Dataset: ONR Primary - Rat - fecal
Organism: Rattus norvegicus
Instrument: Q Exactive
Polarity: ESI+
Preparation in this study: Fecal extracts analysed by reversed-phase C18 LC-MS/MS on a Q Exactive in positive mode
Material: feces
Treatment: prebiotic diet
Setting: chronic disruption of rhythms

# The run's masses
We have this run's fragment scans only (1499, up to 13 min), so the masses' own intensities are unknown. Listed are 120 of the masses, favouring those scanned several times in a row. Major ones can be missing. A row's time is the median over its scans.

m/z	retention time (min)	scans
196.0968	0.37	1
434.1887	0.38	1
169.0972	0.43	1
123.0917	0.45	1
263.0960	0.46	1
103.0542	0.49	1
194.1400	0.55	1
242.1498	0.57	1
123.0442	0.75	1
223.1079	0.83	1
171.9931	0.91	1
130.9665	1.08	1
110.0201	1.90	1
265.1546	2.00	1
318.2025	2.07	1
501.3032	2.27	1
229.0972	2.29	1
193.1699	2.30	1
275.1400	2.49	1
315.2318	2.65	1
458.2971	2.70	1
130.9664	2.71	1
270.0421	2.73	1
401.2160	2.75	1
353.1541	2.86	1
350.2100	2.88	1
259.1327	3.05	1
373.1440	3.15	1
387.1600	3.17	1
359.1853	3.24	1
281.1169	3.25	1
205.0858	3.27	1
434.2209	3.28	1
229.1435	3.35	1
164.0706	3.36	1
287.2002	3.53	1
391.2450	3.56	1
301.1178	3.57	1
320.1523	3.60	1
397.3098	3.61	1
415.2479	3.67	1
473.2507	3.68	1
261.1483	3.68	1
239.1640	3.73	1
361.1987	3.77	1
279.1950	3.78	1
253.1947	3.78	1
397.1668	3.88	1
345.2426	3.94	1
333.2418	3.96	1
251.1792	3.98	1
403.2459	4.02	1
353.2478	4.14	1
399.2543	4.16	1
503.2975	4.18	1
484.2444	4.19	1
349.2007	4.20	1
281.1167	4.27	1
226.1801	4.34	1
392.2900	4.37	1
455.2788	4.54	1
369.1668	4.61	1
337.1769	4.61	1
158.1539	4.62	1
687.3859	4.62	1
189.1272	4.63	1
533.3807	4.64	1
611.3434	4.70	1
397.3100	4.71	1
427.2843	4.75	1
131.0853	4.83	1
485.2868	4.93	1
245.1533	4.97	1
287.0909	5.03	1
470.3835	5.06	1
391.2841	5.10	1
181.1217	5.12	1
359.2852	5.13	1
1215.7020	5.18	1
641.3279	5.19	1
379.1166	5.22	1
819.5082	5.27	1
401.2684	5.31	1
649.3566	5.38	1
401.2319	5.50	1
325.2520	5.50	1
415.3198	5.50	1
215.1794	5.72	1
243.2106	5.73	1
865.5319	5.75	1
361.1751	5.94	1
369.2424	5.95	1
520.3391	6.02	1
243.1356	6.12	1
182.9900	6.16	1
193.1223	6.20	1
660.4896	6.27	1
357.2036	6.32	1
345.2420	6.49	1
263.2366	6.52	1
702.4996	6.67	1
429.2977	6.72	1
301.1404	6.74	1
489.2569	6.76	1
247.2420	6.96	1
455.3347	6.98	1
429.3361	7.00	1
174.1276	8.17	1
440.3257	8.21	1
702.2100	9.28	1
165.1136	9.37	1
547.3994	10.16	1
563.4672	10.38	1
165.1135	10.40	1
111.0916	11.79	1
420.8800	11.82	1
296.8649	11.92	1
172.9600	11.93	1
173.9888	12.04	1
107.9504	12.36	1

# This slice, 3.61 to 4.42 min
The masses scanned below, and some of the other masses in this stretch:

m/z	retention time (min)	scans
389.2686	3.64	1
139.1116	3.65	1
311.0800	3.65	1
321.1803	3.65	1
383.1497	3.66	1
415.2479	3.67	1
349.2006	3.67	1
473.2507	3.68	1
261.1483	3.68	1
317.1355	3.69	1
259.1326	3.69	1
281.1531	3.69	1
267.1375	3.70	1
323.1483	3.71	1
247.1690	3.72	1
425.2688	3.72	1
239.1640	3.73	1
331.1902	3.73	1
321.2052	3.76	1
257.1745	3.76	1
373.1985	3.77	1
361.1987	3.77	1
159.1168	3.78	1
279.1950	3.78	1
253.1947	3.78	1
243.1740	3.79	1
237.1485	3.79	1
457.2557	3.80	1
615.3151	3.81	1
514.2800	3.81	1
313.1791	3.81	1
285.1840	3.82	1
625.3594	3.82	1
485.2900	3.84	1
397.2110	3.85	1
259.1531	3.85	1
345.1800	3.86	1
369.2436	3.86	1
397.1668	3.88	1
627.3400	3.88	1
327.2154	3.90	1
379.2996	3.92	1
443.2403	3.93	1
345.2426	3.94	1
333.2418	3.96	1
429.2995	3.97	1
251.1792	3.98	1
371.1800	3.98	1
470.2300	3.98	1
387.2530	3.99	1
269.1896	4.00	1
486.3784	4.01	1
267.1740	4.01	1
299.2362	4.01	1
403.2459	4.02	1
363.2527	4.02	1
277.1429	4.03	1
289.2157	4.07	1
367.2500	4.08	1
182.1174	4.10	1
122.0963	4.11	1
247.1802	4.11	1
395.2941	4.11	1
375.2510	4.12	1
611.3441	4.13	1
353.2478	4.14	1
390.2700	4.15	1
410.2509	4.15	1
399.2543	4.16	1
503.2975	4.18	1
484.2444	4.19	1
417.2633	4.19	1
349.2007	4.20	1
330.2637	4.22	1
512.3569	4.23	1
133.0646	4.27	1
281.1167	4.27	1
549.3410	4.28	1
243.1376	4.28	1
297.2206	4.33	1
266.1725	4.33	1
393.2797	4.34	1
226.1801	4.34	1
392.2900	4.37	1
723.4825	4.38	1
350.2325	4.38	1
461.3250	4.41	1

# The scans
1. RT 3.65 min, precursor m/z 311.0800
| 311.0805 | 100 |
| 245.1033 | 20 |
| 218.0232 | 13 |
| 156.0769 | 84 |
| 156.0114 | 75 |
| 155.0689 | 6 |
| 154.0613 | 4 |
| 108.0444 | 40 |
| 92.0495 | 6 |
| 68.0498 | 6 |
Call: Neutral formula C12H14N4O4S ([M+H]+); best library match Sulfadimethoxine, SMILES COc1cc(NS(=O)(=O)c2ccc(N)cc2)nc(OC)n1. Alternative with the same formula: Sulfadoxine (COc1ncnc(NS(=O)(=O)c2ccc(N)cc2)c1OC).
Peak formulas, by exact mass:
92.0495 = C6H6N+
108.0444 = C6H6NO+
154.0613 = C6H8N3O2+ (loss of C6H7NO2S)
156.0114 = C6H6NO2S+ (loss of C6H9N3O2)
156.0769 = C6H10N3O2+ (loss of C6H5NO2S)
218.0232 = C6H8N3O4S+ (loss of C6H7N)
245.1033 = C12H13N4O2+ (loss of H2O2S)
311.0805 = precursor

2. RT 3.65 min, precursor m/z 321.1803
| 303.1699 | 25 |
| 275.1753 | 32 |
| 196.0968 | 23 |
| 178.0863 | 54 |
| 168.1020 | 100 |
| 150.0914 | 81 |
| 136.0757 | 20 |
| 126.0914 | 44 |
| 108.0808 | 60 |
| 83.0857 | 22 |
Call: Ion C17H25N2O4+, likely [M+H]+ of C17H24N2O4; structure open. Estimated probability 0.92.
Peak formulas, by exact mass:
83.0857 = C6H11+
108.0808 = C7H10N+
126.0914 = C7H12NO+ (loss of C10H13NO3)
136.0757 = C8H10NO+ (loss of C9H15NO3)
150.0914 = C9H12NO+ (loss of C8H13NO3)
168.1020 = C9H14NO2+ (loss of C8H11NO2)
178.0863 = C10H12NO2+ (loss of C7H13NO2)
196.0968 = C10H14NO3+ (loss of C7H11NO)
275.1753 = C16H23N2O2+ (loss of CH2O2)
303.1699 = C17H23N2O3+ (loss of H2O)

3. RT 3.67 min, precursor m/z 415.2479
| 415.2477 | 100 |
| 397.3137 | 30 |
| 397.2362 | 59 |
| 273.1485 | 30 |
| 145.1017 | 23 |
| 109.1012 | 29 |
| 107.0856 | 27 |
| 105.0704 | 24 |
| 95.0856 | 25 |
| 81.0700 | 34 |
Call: Ion formula C25H35O5+; adduct and structure open. Estimated probability 0.98.
Peak formulas, by exact mass:
81.0700 = C6H9+
95.0856 = C7H11+
105.0704 = C8H9+
107.0856 = C8H11+
109.1012 = C8H13+
145.1017 = C11H13+
273.1485 = C17H21O3+ (loss of C8H14O2)
397.2362 = C25H33O4+ (loss of H2O)
415.2477 = precursor

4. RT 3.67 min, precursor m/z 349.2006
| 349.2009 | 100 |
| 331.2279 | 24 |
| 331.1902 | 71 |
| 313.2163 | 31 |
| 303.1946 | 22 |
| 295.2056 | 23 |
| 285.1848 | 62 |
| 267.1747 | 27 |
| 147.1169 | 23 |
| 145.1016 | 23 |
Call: Ion C20H29O5+, likely [M+H]+ of C20H28O5; structure open. Estimated probability 0.93.
Peak formulas, by exact mass:
145.1016 = C11H13+
147.1169 = C11H15+
267.1747 = C19H23O+
285.1848 = C19H25O2+ (loss of CH2O2 + H2O)
303.1946 = C19H27O3+ (loss of CH2O2)
331.1902 = C20H27O4+ (loss of H2O)
349.2009 = precursor

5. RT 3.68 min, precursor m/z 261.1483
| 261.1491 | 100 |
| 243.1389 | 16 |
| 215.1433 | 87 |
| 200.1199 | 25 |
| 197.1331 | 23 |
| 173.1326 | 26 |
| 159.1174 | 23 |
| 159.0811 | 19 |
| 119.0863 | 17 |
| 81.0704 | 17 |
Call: Ion formula C16H21O3+; adduct and structure open. Estimated probability 1.00.
Peak formulas, by exact mass:
81.0704 = C6H9+ (loss of C10H12O3)
119.0863 = C9H11+ (loss of C7H10O3)
159.0811 = C11H11O+ (loss of C5H10O2)
159.1174 = C12H15+ (loss of C4H6O3)
173.1326 = C13H17+ (loss of C3H4O3)
197.1331 = C15H17+ (loss of CH2O2 + H2O)
200.1199 = C14H16O+•
215.1433 = C15H19O+ (loss of CH2O2)
243.1389 = C16H19O2+ (loss of H2O)
261.1491 = precursor

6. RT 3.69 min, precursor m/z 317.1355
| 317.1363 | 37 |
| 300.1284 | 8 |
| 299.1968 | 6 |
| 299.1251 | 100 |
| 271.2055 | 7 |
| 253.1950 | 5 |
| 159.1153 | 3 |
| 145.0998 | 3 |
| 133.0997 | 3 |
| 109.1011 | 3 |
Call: Ion C16H22NaO5+, likely [M+Na]+ of C16H22O5; structure open. Estimated probability 0.95.
Peak formulas, by exact mass:
299.1251 = C16H20NaO4+ (loss of H2O)
317.1363 = precursor

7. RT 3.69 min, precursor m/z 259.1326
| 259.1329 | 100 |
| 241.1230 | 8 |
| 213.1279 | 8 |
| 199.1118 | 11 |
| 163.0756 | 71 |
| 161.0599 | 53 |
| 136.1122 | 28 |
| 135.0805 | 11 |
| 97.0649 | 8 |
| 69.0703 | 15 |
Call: Ion formula C16H19O3+; adduct and structure open. Estimated probability 1.00.
Peak formulas, by exact mass:
69.0703 = C5H9+ (loss of C11H10O3)
97.0649 = C6H9O+ (loss of C10H10O2)
135.0805 = C9H11O+ (loss of C7H8O2)
161.0599 = C10H9O2+ (loss of C6H10O)
163.0756 = C10H11O2+ (loss of C6H8O)
199.1118 = C14H15O+ (loss of C2H4O2)
213.1279 = C15H17O+ (loss of CH2O2)
241.1230 = C16H17O2+ (loss of H2O)
259.1329 = precursor

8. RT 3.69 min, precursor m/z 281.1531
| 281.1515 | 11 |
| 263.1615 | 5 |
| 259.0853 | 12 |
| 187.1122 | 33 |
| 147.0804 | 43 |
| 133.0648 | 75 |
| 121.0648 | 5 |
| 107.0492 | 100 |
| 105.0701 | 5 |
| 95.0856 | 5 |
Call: Ion formula C19H21O2+; adduct and structure open. Estimated probability 0.98.
Peak formulas, by exact mass:
95.0856 = C7H11+ (loss of C12H10O2)
105.0701 = C8H9+ (loss of C11H12O2)
107.0492 = C7H7O+ (loss of C12H14O)
121.0648 = C8H9O+ (loss of C11H12O)
133.0648 = C9H9O+ (loss of C10H12O)
147.0804 = C10H11O+ (loss of C9H10O)
187.1122 = C13H15O+ (loss of C6H6O)
281.1515 = precursor

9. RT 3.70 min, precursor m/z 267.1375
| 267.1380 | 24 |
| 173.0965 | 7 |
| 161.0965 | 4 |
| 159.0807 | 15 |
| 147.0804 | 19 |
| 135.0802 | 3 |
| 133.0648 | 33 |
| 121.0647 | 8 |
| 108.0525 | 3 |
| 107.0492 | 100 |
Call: Ion formula C18H19O2+; adduct and structure open. Estimated probability 1.00.
Peak formulas, by exact mass:
107.0492 = C7H7O+ (loss of C11H12O)
121.0647 = C8H9O+ (loss of C10H10O)
133.0648 = C9H9O+ (loss of C9H10O)
147.0804 = C10H11O+ (loss of C8H8O)
159.0807 = C11H11O+ (loss of C7H8O)
161.0965 = C11H13O+ (loss of C7H6O)
173.0965 = C12H13O+ (loss of C6H6O)
267.1380 = precursor

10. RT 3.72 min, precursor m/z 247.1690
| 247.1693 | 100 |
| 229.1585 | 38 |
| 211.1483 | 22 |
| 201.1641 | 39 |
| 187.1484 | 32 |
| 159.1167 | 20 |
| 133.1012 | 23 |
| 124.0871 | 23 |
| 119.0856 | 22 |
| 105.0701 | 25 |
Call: Ion formula C16H23O2+; adduct and structure open. Estimated probability 1.00.
Peak formulas, by exact mass:
105.0701 = C8H9+ (loss of C8H14O2)
119.0856 = C9H11+ (loss of C7H12O2)
133.1012 = C10H13+ (loss of C6H10O2)
159.1167 = C12H15+ (loss of C4H8O2)
187.1484 = C14H19+ (loss of C2H4O2)
201.1641 = C15H21+ (loss of CH2O2)
211.1483 = C16H19+ (loss of 2 H2O)
229.1585 = C16H21O+ (loss of H2O)
247.1693 = precursor

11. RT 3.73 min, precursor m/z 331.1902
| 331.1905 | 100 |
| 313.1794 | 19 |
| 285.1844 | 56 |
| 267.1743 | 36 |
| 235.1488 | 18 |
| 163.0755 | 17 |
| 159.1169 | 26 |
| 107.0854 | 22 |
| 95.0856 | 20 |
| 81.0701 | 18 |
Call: Comes out with scan 4, and together they fit one molecule, C20H28O5, as [M+H]+ there and [M+H-H2O]+ here. That would make the ion C20H27O4+.
Peak formulas, by exact mass:
81.0701 = C6H9+
95.0856 = C7H11+
107.0854 = C8H11+
159.1169 = C12H15+ (loss of C8H12O4)
163.0755 = C10H11O2+ (loss of C10H16O2)
235.1488 = C18H19+
267.1743 = C19H23O+ (loss of CH2O2 + H2O)
285.1844 = C19H25O2+ (loss of CH2O2)
313.1794 = C20H25O3+ (loss of H2O)
331.1905 = precursor

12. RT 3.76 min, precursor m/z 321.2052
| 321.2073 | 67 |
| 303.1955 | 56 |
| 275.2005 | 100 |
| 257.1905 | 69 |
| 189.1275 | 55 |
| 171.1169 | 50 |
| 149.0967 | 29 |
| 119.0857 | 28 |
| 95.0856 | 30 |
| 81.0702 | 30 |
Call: Ion C19H29O4+, likely [M+H]+ of C19H28O4; structure open. Estimated probability 0.80.
Peak formulas, by exact mass:
81.0702 = C6H9+
95.0856 = C7H11+
119.0857 = C9H11+
149.0967 = C10H13O+ (loss of C9H16O3)
171.1169 = C13H15+ (loss of C6H14O4)
189.1275 = C13H17O+ (loss of C6H12O3)
257.1905 = C18H25O+ (loss of CH2O2 + H2O)
275.2005 = C18H27O2+ (loss of CH2O2)
303.1955 = C19H27O3+ (loss of H2O)
321.2073 = precursor

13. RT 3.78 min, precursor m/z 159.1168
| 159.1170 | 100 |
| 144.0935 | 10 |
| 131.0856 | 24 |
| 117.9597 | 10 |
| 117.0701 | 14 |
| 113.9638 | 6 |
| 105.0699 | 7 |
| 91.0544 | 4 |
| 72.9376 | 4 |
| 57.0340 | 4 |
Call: Ion formula C12H15+; adduct and structure open. Estimated probability 1.00.
Peak formulas, by exact mass:
91.0544 = C7H7+ (loss of C5H8)
105.0699 = C8H9+ (loss of C4H6)
117.0701 = C9H9+ (loss of C3H6)
131.0856 = C10H11+ (loss of C2H4)
144.0935 = C11H12+•
159.1170 = precursor

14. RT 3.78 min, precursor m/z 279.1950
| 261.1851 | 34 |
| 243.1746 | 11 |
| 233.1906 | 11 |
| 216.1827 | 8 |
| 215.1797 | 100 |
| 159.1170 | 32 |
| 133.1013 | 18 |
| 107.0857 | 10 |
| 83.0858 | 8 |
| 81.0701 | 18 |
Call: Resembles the [M+H-H2O]+ spectrum of 12,15-dihydroxy-7-methyl-8-oxabicyclo[11.3.0]hexadeca-2,10-dien-9-one (CC1CCCC=CC2CC(O)CC2C(O)C=CC(=O)O1, m/z 263.1642); the precursor differs by +CH4. Ion formula C17H27O3+. The formula is firmer than the structure.
Peak formulas, by exact mass:
81.0701 = C6H9+ (loss of C11H18O3)
83.0858 = C6H11+ (loss of C11H16O3)
107.0857 = C8H11+ (loss of C9H16O3)
133.1013 = C10H13+ (loss of C7H14O3)
159.1170 = C12H15+ (loss of C5H12O3)
215.1797 = C16H23+ (loss of CH2O2 + H2O)
233.1906 = C16H25O+ (loss of CH2O2)
243.1746 = C17H23O+ (loss of 2 H2O)
261.1851 = C17H25O2+ (loss of H2O)

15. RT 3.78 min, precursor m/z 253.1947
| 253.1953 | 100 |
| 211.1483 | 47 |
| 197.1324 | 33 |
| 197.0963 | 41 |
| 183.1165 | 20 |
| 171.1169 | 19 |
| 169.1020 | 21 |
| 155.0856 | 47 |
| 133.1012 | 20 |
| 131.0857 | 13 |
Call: Ion formula C19H25+; adduct and structure open. May be an in-source fragment. Estimated probability 1.00.
Peak formulas, by exact mass:
131.0857 = C10H11+ (loss of C9H14)
133.1012 = C10H13+ (loss of C9H12)
155.0856 = C12H11+ (loss of C7H14)
169.1020 = C13H13+ (loss of C6H12)
171.1169 = C13H15+ (loss of C6H10)
183.1165 = C14H15+ (loss of C5H10)
197.1324 = C15H17+ (loss of C4H8)
211.1483 = C16H19+ (loss of C3H6)
253.1953 = precursor

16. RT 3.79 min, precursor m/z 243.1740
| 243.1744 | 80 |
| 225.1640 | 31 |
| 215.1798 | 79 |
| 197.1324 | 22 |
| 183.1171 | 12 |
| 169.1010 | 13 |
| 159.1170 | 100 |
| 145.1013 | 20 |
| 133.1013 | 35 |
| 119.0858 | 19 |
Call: Ion formula C17H23O+; adduct and structure open. Estimated probability 1.00.
Peak formulas, by exact mass:
119.0858 = C9H11+ (loss of C8H12O)
133.1013 = C10H13+ (loss of C7H10O)
145.1013 = C11H13+ (loss of C6H10O)
159.1170 = C12H15+ (loss of C5H8O)
169.1010 = C13H13+ (loss of C4H10O)
183.1171 = C14H15+ (loss of C3H8O)
197.1324 = C15H17+ (loss of C2H6O)
215.1798 = C16H23+ (loss of CO)
225.1640 = C17H21+ (loss of H2O)
243.1744 = precursor

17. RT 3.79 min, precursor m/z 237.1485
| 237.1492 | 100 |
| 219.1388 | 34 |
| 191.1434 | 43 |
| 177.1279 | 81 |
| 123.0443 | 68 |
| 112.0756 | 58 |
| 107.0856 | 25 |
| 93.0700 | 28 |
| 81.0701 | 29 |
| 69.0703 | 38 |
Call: Ion formula C14H21O3+; adduct and structure open. Estimated probability 1.00.
Peak formulas, by exact mass:
69.0703 = C5H9+ (loss of C9H12O3)
81.0701 = C6H9+ (loss of C8H12O3)
93.0700 = C7H9+ (loss of C7H12O3)
107.0856 = C8H11+ (loss of C6H10O3)
123.0443 = C7H7O2+ (loss of C7H14O)
177.1279 = C12H17O+ (loss of C2H4O2)
191.1434 = C13H19O+ (loss of CH2O2)
219.1388 = C14H19O2+ (loss of H2O)
237.1492 = precursor

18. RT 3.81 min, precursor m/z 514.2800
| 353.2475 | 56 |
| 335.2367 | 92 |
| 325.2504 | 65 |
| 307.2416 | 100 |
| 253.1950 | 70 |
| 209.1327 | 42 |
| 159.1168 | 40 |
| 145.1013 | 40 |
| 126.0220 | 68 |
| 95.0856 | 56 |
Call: Ion C26H44NO7S+, likely [M+H]+ of C26H43NO7S; structure open. Estimated probability 0.96. Likely class: Steroids and steroid derivatives.
Peak formulas, by exact mass:
95.0856 = C7H11+
126.0220 = C2H8NO3S+
145.1013 = C11H13+
159.1168 = C12H15+
209.1327 = C16H17+
253.1950 = C19H25+
307.2416 = C23H31+
335.2367 = C24H31O+
353.2475 = C24H33O2+
Structure candidates for C26H43NO7S [M+H]+, most likely first:
CC(=CCC(=O)NCCS(=O)(=O)O)C1CCC2C3C(O)C(O)C4CC(O)CCC4(C)C3CCC12C (in silico), p=0.20
CC(C=CC(=O)NCCS(=O)(=O)O)C1CCC2C3C(O)CC4CC(O)CCC4(C)C3CC(O)C12C (in silico), p=0.03
not listed, p=0.77

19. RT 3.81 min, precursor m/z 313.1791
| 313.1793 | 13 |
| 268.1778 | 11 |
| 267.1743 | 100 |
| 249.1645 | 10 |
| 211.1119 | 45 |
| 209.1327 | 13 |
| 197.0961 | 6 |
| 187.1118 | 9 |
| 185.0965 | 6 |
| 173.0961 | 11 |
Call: Ion formula C20H25O3+; adduct and structure open. Estimated probability 1.00.
Peak formulas, by exact mass:
173.0961 = C12H13O+ (loss of C8H12O2)
185.0965 = C13H13O+ (loss of C7H12O2)
187.1118 = C13H15O+ (loss of C7H10O2)
197.0961 = C14H13O+ (loss of C6H12O2)
209.1327 = C16H17+ (loss of C4H8O3)
211.1119 = C15H15O+ (loss of C5H10O2)
249.1645 = C19H21+ (loss of CH2O2 + H2O)
267.1743 = C19H23O+ (loss of CH2O2)
313.1793 = precursor

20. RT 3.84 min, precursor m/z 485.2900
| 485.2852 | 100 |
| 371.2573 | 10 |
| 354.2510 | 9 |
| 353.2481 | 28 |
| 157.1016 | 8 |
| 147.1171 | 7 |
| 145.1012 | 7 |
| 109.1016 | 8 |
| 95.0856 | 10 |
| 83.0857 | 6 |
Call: Precursor loses C5H8O4 to 353.2481. Low-mass fragments fit 157.1016 C12H13+, 147.1171 C11H15+, 145.1012 C11H13+, 109.1016 C8H13+, 95.0856 C7H11+, 83.0857 C6H11+.

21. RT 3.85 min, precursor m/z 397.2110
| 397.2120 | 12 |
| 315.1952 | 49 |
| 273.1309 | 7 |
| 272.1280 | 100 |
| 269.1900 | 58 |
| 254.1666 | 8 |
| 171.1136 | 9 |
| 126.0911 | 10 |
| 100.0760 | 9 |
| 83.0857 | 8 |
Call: Low-mass fragments fit 100.0760 C5H10NO+, 83.0857 C6H11+. Candidate ion formulas, none certain: C23H29N2O4+ 0.34.

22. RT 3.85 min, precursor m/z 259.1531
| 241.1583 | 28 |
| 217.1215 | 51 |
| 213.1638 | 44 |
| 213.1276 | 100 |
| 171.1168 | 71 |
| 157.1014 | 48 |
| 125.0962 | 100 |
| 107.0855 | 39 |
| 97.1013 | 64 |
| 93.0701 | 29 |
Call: Ion C13H23O5+, likely [M+H]+ of C13H22O5; structure open. Estimated probability 0.75.
Peak formulas, by exact mass:
93.0701 = C7H9+ (loss of C6H14O5)
97.1013 = C7H13+ (loss of C6H10O5)
107.0855 = C8H11+ (loss of C5H12O5)
125.0962 = C8H13O+ (loss of C5H10O4)
157.1014 = C12H13+
Structure candidates for C13H22O5 [M+H]+, most likely first:
O=C(O)CCCCCCCC(=O)OCC=CCO (in silico), p=0.07
10-(oxiran-2-ylmethoxy)-10-oxodecanoic acid, O=C(O)CCCCCCCCC(=O)OCC1CO1, p=0.03
not listed, p=0.90

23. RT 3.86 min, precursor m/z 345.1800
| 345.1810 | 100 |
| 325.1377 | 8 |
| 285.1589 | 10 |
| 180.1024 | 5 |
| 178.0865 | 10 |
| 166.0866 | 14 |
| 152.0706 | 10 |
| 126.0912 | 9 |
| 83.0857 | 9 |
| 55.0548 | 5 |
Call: Ion formula probably C19H25N2O4+. Estimated probability 0.67.
Peak formulas, by exact mass:
55.0548 = C4H7+
83.0857 = C6H11+
126.0912 = C7H12NO+
152.0706 = C8H10NO2+ (loss of C11H15NO2)
166.0866 = C9H12NO2+ (loss of C10H13NO2)
178.0865 = C10H12NO2+ (loss of C9H13NO2)
180.1024 = C10H14NO2+ (loss of C9H11NO2)
285.1589 = C17H21N2O2+ (loss of C2H4O2)
345.1810 = precursor
Structure candidates for C19H24N2O4 [M+H]+, most likely first:
CC1=NC(=Cc2[nH]c(C)c(CCC(=O)O)c2C)C(C)=C1CCC(=O)O, p=0.26
not listed, p=0.74

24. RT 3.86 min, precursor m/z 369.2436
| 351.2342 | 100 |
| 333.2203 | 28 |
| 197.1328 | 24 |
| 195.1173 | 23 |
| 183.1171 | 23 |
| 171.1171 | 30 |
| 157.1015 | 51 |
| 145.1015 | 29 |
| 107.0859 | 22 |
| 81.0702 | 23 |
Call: Ion formula probably C24H33O3+. Estimated probability 0.83.
Peak formulas, by exact mass:
81.0702 = C6H9+
107.0859 = C8H11+
145.1015 = C11H13+
157.1015 = C12H13+
171.1171 = C13H15+ (loss of C11H18O3)
183.1171 = C14H15+ (loss of C10H18O3)
195.1173 = C15H15+ (loss of C9H18O3)
197.1328 = C15H17+ (loss of C9H16O3)
333.2203 = C24H29O+ (loss of 2 H2O)

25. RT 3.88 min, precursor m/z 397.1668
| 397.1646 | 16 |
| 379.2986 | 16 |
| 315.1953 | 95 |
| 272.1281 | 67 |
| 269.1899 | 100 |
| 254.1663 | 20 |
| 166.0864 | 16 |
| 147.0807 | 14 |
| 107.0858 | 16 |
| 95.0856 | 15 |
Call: Low-mass fragments fit 107.0858 C8H11+, 95.0856 C7H11+.

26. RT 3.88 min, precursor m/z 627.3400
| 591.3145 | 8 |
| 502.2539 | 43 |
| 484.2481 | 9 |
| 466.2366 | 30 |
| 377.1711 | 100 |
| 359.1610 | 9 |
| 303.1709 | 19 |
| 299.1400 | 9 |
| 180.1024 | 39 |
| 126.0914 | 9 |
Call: Ion formula probably C33H47N4O8+. Estimated probability 0.63.
Peak formulas, by exact mass:
126.0914 = C7H12NO+
180.1024 = C10H14NO2+
299.1400 = C17H19N2O3+
303.1709 = C17H23N2O3+
359.1610 = C19H23N2O5+
377.1711 = C19H25N2O6+
466.2366 = C31H32NO3+
484.2481 = C31H34NO4+
502.2539 = C26H36N3O7+ (loss of C7H11NO)

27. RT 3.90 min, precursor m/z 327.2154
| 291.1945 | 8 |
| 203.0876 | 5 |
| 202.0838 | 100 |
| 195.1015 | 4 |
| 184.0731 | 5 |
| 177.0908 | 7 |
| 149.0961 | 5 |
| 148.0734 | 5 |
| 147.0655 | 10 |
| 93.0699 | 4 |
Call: Ion formula probably C18H31O5+. This scan alone may not settle the call. Estimated probability 0.83.
Peak formulas, by exact mass:
93.0699 = C7H9+
147.0655 = C6H11O4+ (loss of C12H20O)
149.0961 = C10H13O+ (loss of C8H18O4)
177.0908 = C11H13O2+
195.1015 = C11H15O3+ (loss of C7H16O2)
291.1945 = C18H27O3+ (loss of 2 H2O)

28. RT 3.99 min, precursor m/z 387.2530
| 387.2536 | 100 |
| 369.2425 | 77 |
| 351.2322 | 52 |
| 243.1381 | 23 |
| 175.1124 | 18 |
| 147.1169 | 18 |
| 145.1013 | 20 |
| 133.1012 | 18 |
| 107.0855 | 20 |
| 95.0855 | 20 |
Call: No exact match. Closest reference: Digitoxigenin, CC12CCC(O)CC1CCC1C2CCC2(C)C(C3=CC(=O)OC3)CCC12O ([M+H]+ 375.2530), shifted by +12.0000 (+C). Likely C24H34O4, observed as [M+H]+. The scaffold is a hypothesis.
Peak formulas, by exact mass:
95.0855 = C7H11+
107.0855 = C8H11+
133.1012 = C10H13+
145.1013 = C11H13+
147.1169 = C11H15+
243.1381 = C16H19O2+ (loss of C8H16O2)
351.2322 = C24H31O2+ (loss of 2 H2O)
369.2425 = C24H33O3+ (loss of H2O)
387.2536 = precursor

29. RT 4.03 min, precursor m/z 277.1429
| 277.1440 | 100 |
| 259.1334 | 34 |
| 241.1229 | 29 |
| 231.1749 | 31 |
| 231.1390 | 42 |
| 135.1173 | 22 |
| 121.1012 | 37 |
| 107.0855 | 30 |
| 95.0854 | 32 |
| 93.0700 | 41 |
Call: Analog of 7alpha-Hydroxydehydrocostus lactone (C=C1CCC2(O)C(=C)C(=O)OC2C2C(=C)CCC12); mass difference +30.0106, +CH2O. So [M+H]+ of C16H20O4. The scaffold is a hypothesis.
Peak formulas, by exact mass:
93.0700 = C7H9+ (loss of C9H12O4)
95.0854 = C7H11+ (loss of C9H10O4)
107.0855 = C8H11+ (loss of C8H10O4)
121.1012 = C9H13+ (loss of C7H8O4)
135.1173 = C10H15+ (loss of C6H6O4)
231.1390 = C15H19O2+ (loss of CH2O2)
241.1229 = C16H17O2+ (loss of 2 H2O)
259.1334 = C16H19O3+ (loss of H2O)
277.1440 = precursor

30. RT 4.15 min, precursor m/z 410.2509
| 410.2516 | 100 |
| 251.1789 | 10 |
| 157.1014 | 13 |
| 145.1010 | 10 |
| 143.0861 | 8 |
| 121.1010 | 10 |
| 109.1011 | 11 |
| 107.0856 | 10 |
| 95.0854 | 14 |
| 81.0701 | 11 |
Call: Ion C22H36NO6+; neutral C22H32O6, RDBE 7; structure open.
Peak formulas, by exact mass:
81.0701 = C6H9+
95.0854 = C7H11+
107.0856 = C8H11+
109.1011 = C8H13+
121.1010 = C9H13+
143.0861 = C11H11+
145.1010 = C11H13+
157.1014 = C12H13+
251.1789 = C19H23+
410.2516 = precursor

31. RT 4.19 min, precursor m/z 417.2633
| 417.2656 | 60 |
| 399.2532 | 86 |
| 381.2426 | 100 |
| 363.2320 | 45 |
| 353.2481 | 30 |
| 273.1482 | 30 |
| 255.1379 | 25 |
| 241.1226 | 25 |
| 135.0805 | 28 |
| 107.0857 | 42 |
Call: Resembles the [M+H-H2O]+ spectrum of Gitoxigenin (CC12CCC(O)CC1CCC1C2CCC2(C)C(C3=CC(=O)OC3)C(O)CC12O, m/z 373.2373); the precursor differs by +C2H4O. That gives C25H37O5+. The scaffold is a hypothesis.
Peak formulas, by exact mass:
107.0857 = C8H11+
135.0805 = C9H11O+
353.2481 = C24H33O2+ (loss of CH2O2 + H2O)
363.2320 = C25H31O2+ (loss of 3 H2O)
381.2426 = C25H33O3+ (loss of 2 H2O)
399.2532 = C25H35O4+ (loss of H2O)
417.2656 = precursor

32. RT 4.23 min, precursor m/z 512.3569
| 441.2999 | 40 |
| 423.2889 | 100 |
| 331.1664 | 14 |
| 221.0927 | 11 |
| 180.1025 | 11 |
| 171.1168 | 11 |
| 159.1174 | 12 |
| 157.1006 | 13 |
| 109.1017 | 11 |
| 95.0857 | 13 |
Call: Ion formula probably C28H50NO7+. Estimated probability 0.59.
Peak formulas, by exact mass:
95.0857 = C7H11+
109.1017 = C8H13+
157.1006 = C12H13+
159.1174 = C12H15+
171.1168 = C13H15+
180.1025 = C10H14NO2+
423.2889 = C28H39O3+
441.2999 = C28H41O4+

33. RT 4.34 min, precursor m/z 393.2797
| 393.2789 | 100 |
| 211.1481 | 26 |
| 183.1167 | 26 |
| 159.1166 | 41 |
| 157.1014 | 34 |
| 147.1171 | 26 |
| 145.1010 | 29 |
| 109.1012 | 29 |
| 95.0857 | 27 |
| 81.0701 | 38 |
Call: Ion formula C27H37O2+; adduct and structure open. Estimated probability 0.97.
Peak formulas, by exact mass:
81.0701 = C6H9+
95.0857 = C7H11+
109.1012 = C8H13+
145.1010 = C11H13+
147.1171 = C11H15+
157.1014 = C12H13+
159.1166 = C12H15+
183.1167 = C14H15+
211.1481 = C16H19+ (loss of C11H18O2)
393.2789 = precursor

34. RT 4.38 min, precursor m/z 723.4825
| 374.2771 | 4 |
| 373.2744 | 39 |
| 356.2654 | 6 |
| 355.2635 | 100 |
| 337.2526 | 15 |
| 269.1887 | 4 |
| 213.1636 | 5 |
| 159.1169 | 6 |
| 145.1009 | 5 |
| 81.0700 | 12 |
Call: Low-mass fragments fit 159.1169 C12H15+, 145.1009 C11H13+, 81.0700 C6H9+.

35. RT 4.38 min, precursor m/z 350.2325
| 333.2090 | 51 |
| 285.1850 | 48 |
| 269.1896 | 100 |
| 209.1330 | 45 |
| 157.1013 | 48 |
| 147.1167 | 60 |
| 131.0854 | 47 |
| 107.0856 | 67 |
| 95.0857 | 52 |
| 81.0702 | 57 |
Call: Ion C20H32NO4+, likely [M+NH4]+ of C20H28O4; structure open. Estimated probability 0.99.
Peak formulas, by exact mass:
81.0702 = C6H9+
95.0857 = C7H11+
107.0856 = C8H11+
131.0854 = C10H11+
147.1167 = C11H15+
157.1013 = C12H13+ (loss of C8H19NO4)
269.1896 = C19H25O+
285.1850 = C19H25O2+
Structure candidates for C20H28O4 [M+NH4]+, most likely first:
CC(C)(O)c1ccc2c(c1)C(O)CC1C(C)(C(=O)O)CCCC21C, p=0.08
7beta,12alpha-Dihydroxykaurenolide, C=C1CC23CC1C(O)CC2C1(C)CCCC2(C)C(=O)OC(C21)C3O, p=0.04
not listed, p=0.88

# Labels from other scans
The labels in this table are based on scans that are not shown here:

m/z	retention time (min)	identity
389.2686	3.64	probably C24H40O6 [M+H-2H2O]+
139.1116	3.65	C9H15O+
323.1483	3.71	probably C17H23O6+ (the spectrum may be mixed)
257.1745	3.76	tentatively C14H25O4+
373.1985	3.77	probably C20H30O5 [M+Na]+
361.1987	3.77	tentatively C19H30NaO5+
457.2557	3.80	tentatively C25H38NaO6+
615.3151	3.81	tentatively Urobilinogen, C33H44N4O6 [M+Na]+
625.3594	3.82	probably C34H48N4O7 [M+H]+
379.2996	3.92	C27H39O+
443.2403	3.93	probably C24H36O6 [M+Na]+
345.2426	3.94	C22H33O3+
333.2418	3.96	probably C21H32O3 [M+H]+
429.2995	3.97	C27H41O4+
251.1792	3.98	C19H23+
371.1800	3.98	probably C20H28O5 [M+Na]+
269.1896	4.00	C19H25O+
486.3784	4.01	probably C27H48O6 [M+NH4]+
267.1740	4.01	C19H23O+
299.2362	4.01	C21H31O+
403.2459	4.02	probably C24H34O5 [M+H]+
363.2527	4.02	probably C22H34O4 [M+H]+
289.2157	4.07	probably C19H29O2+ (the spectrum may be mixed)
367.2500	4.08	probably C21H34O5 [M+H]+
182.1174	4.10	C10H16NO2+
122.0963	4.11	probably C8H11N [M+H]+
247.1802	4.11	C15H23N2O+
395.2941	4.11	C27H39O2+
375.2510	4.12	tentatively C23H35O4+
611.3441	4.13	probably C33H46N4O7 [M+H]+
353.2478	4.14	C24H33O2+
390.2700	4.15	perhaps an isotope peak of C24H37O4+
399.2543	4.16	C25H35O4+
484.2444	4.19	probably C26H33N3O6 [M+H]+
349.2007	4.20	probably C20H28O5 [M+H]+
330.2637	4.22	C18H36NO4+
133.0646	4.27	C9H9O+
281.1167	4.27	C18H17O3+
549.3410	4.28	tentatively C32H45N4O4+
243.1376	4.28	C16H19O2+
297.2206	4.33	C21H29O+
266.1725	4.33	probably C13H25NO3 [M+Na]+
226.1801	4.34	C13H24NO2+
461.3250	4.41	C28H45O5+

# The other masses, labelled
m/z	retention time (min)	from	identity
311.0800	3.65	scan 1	putatively Sulfadimethoxine or an isomer, C12H14N4O4S [M+H]+, often an added standard
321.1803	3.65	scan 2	probably C17H24N2O4 [M+H]+
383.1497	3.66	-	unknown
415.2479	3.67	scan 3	C25H35O5+
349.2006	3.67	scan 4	probably C20H28O5 [M+H]+
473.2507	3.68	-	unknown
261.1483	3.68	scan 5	C16H21O3+
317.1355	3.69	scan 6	probably C16H22O5 [M+Na]+
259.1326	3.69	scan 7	C16H19O3+
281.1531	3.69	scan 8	C19H21O2+
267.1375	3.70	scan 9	C18H19O2+
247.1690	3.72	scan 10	C16H23O2+
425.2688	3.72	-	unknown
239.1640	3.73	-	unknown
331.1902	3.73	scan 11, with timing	probably [M+H-H2O]+ of the molecule that gives 349.2006 (C20H28O5)
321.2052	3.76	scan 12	probably C19H28O4 [M+H]+
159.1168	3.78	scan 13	C12H15+
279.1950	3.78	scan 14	C17H27O3+
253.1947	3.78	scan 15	C19H25+
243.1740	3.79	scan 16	C17H23O+
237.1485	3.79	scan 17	C14H21O3+
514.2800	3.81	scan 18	probably C26H43NO7S [M+H]+
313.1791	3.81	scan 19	C20H25O3+
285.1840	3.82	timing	probably [M+H-2H2O]+ of the molecule that gives 321.2052 (C19H28O4)
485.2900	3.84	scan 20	unknown
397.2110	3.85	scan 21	unknown
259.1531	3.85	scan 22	probably C13H22O5 [M+H]+
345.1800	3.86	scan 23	tentatively C19H25N2O4+
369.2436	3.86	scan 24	tentatively C24H33O3+
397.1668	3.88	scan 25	unknown
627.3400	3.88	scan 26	tentatively C33H47N4O8+
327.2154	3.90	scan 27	tentatively C18H31O5+
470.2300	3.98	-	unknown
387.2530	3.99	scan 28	probably C24H34O4 [M+H]+
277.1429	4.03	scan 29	probably C16H20O4 [M+H]+
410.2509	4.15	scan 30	C22H36NO6+
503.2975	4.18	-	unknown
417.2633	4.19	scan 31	C25H37O5+
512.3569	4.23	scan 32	tentatively C28H50NO7+
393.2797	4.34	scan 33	C27H37O2+
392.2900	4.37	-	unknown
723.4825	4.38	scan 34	unknown
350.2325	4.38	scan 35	probably C20H28O4 [M+NH4]+

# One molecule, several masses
- At 3.67 min, 2 masses probably come from one molecule, C20H28O5: 349.2006 [M+H]+ and 331.1902 [M+H-H2O]+.
- At 3.76 min, 2 masses probably come from one molecule, C19H28O4: 321.2052 [M+H]+ and 285.1840 [M+H-2H2O]+.